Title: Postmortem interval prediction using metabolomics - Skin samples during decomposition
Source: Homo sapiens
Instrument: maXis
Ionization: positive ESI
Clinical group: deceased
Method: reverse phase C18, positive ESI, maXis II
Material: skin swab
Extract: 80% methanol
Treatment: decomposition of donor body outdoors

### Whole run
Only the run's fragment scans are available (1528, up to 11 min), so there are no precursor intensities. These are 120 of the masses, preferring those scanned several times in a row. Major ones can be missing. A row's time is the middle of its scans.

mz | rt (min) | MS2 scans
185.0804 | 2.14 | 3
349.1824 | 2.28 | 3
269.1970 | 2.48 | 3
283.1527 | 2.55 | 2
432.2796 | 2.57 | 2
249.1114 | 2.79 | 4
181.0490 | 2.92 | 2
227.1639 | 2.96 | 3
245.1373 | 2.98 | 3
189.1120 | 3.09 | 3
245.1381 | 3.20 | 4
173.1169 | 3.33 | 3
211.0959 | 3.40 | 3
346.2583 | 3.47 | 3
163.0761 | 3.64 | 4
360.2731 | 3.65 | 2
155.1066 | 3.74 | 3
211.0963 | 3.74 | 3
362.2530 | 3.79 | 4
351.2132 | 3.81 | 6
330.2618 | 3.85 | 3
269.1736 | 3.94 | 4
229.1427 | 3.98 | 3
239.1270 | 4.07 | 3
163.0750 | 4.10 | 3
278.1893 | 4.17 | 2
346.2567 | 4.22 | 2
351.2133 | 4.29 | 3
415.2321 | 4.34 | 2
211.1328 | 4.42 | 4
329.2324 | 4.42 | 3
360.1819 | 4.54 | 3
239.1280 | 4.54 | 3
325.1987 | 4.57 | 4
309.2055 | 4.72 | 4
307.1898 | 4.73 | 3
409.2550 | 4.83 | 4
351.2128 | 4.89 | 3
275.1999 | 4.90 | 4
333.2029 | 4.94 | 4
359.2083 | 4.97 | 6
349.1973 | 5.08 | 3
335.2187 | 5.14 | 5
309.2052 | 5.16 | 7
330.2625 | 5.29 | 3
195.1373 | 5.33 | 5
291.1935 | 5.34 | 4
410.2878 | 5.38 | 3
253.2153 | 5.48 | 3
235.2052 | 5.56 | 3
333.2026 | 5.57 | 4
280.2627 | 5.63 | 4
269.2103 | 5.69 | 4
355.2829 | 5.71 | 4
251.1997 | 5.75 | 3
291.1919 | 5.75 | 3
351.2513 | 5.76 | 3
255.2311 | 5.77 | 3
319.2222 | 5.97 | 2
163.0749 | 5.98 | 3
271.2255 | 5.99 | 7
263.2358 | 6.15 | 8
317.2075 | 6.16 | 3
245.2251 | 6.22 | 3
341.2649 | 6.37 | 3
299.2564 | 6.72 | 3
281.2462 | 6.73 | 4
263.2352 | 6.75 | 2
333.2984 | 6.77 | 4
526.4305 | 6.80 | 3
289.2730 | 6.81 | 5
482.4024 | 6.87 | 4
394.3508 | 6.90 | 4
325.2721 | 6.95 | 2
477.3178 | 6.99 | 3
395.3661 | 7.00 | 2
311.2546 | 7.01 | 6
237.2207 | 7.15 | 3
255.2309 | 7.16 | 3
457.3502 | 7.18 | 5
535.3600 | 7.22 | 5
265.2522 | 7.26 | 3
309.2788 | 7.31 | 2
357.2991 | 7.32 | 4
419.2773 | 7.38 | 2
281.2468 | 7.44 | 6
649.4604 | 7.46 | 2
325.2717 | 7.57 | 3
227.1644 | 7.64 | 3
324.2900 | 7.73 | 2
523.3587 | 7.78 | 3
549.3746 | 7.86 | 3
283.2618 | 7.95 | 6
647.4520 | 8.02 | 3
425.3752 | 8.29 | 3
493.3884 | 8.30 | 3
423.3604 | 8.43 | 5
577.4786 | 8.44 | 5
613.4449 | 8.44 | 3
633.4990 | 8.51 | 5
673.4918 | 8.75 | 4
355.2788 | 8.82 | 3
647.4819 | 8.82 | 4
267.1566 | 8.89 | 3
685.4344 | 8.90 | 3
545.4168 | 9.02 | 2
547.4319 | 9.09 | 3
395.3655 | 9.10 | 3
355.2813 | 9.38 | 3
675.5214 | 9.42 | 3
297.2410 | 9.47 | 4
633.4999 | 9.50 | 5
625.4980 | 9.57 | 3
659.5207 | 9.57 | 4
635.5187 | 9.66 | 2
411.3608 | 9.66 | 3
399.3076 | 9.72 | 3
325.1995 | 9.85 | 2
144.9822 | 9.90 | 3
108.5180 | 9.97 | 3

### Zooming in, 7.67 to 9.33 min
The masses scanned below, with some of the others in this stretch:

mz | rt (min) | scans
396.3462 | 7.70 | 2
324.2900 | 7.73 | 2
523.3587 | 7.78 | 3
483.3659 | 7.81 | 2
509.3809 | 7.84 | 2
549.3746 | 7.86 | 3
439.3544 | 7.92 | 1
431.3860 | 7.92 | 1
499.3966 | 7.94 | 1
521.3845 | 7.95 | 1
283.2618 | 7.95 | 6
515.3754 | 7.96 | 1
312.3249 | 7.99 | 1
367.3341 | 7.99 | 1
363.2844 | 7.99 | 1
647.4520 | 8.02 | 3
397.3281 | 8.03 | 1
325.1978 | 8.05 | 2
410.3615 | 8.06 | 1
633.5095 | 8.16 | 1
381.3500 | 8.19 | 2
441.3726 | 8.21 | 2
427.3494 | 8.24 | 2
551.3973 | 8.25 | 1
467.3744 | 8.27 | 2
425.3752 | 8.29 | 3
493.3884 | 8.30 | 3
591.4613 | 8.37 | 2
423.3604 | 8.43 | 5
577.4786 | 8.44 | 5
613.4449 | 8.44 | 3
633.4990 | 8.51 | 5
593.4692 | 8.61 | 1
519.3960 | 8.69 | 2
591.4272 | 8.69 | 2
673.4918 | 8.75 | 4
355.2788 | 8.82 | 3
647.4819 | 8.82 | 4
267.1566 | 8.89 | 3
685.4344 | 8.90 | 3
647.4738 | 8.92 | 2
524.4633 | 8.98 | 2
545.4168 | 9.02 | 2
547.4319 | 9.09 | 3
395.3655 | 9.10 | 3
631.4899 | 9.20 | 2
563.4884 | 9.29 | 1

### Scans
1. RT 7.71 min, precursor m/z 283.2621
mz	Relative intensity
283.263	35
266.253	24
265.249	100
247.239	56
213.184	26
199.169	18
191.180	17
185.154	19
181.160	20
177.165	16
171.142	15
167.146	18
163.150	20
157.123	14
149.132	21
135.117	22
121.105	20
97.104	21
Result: The ion is C18H35O2+. This scan alone may not settle the call.

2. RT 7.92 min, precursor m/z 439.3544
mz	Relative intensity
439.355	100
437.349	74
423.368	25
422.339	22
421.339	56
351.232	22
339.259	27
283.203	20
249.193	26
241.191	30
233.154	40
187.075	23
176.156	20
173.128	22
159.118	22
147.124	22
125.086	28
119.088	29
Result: Tentative composition C30H47O2+. This scan alone may not settle the call. Much of the strong signal is not assigned to this ion.

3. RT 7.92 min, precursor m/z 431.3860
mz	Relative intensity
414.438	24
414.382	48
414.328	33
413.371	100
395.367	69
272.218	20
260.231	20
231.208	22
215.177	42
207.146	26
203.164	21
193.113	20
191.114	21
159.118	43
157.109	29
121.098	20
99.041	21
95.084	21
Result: Tentative composition C29H51O2+. Much of the strong signal is not assigned to this ion.

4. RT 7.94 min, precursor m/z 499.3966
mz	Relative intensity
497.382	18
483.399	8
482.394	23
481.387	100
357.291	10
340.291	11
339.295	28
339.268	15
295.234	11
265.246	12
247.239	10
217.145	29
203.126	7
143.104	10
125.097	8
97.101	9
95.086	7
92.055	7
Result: Tentative composition C29H55O6+. This scan alone may not settle the call.
Assigned peaks: 95.086 = C7H11+; 97.101 = C7H13+; 125.097 = C8H13O+; 203.126 = C10H19O4+; 217.145 = C11H21O4+; 481.387 = C29H53O5+

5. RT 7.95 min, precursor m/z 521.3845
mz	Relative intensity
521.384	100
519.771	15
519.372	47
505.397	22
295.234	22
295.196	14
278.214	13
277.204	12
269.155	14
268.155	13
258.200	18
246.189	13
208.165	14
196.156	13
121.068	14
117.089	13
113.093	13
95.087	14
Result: Tentative composition C29H54NaO6+. This ion alone may not settle the call. Much of the strong signal is not assigned to this ion.

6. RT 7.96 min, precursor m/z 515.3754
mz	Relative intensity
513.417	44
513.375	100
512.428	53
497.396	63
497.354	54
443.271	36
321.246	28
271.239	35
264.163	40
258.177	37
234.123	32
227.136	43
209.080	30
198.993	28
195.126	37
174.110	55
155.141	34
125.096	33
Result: Tentative composition C32H51O5+. This scan alone may not settle the call. Much of the strong signal is not assigned to this ion.

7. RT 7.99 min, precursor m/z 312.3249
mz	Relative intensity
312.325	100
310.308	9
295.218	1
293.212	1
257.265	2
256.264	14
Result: The ion is C20H42NO+.
Candidates for C20H41NO [M+H]+, with the chance of each: N-tert-butylhexadecanamide, CCCCCCCCCCCCCCCC(=O)NC(C)(C)C (0.10); Palmitamide, N-isobutyl-, CCCCCCCCCCCCCCCC(=O)NCC(C)C (0.03); something else (0.87)
Assigned peaks: 256.264 = C16H34NO+; 312.325 = C20H42NO+ (precursor)

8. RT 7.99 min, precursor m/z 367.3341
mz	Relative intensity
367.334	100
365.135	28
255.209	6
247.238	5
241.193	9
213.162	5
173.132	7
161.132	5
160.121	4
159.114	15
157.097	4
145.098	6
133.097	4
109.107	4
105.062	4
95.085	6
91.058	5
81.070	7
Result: Tentative composition C27H43+.

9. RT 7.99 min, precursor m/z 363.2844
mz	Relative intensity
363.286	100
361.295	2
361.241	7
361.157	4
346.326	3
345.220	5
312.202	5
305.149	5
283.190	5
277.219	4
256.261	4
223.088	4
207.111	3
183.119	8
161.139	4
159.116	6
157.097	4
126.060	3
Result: The ion is C21H40NaO3+. This ion alone may not settle the call.

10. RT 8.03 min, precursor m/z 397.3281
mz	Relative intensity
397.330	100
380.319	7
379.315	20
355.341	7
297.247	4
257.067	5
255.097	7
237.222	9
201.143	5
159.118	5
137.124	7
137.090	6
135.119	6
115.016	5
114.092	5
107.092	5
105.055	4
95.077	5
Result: Tentative composition C24H45O4+. This scan alone may not settle the call.

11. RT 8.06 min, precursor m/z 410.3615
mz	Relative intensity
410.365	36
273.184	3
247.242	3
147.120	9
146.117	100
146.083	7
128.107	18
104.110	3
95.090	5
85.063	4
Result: Tentative composition C25H48NO3+.
Assigned peaks: 85.063 = C5H9O+; 128.107 = C7H14NO+; 146.083 = C6H12NO3+; 146.117 = C7H16NO2+; 410.365 = C25H48NO3+ (precursor)

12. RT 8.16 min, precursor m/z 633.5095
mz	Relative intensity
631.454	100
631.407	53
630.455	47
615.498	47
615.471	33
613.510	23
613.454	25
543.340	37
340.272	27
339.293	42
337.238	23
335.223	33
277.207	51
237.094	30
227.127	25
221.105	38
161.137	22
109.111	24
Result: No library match. No formula scored well. Mass differences fit H2O to 615.498, HF to 613.510.

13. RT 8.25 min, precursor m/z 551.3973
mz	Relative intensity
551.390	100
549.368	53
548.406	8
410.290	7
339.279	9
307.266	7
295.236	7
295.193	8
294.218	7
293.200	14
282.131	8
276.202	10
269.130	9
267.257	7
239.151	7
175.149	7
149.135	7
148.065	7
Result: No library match. No formula scored well.

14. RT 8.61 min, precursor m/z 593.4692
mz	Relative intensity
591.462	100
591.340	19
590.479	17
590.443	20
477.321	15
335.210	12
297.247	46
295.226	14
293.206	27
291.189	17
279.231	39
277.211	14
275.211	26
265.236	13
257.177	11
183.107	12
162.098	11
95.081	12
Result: Tentative composition C36H65O6+. This scan alone may not settle the call.

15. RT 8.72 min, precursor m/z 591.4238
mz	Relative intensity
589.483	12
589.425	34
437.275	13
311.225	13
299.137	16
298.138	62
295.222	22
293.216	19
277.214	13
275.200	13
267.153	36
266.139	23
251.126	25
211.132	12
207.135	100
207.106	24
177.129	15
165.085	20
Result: Tentative composition C33H60NaO7+. This ion alone may not settle the call.
Assigned peaks: 177.129 = C12H17O+; 207.135 = C11H20NaO2+; 295.222 = C16H32NaO3+; 311.225 = C18H31O4+

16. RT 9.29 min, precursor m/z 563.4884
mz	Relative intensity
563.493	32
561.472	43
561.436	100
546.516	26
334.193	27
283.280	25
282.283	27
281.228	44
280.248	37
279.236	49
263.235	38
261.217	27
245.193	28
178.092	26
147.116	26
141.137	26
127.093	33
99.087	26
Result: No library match. No formula scored well. By mass alone: 141.137 C8H17N2+.

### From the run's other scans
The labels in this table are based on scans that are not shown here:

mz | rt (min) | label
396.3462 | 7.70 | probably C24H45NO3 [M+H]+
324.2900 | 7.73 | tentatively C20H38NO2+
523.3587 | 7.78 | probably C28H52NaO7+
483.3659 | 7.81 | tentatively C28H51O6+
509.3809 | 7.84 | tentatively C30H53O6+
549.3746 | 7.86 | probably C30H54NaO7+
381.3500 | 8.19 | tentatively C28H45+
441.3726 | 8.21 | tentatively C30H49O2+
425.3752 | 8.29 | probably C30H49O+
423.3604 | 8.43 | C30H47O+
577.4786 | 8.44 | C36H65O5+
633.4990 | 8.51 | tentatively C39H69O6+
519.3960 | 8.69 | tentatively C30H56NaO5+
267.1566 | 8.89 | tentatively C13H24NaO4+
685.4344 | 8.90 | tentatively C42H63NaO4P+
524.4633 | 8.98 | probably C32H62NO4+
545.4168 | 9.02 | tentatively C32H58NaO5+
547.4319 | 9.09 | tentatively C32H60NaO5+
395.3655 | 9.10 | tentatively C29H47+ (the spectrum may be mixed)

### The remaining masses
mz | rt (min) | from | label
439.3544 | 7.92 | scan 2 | tentatively C30H47O2+ (the spectrum may be mixed)
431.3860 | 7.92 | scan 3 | tentatively C29H51O2+ (the spectrum may be mixed)
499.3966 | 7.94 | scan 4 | tentatively C29H55O6+
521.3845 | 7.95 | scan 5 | tentatively C29H54NaO6+ (the spectrum may be mixed)
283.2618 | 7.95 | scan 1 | probably C18H35O2+
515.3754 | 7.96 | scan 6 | tentatively C32H51O5+ (the spectrum may be mixed)
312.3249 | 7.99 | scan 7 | C20H42NO+
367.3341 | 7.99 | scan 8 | tentatively C27H43+
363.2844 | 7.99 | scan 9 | probably C21H40NaO3+
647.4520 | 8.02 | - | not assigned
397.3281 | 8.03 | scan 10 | tentatively C24H45O4+
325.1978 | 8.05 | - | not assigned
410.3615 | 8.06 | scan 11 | tentatively C25H48NO3+
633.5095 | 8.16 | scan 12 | not assigned
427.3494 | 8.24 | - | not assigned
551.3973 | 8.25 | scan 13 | not assigned
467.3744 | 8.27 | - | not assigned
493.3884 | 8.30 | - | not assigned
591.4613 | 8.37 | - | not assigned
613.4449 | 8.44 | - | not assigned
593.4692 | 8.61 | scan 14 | tentatively C36H65O6+
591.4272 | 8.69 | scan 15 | tentatively C33H60NaO7+
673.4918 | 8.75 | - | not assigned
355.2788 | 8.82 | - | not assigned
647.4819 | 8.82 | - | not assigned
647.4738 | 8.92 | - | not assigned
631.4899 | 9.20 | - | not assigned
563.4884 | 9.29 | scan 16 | not assigned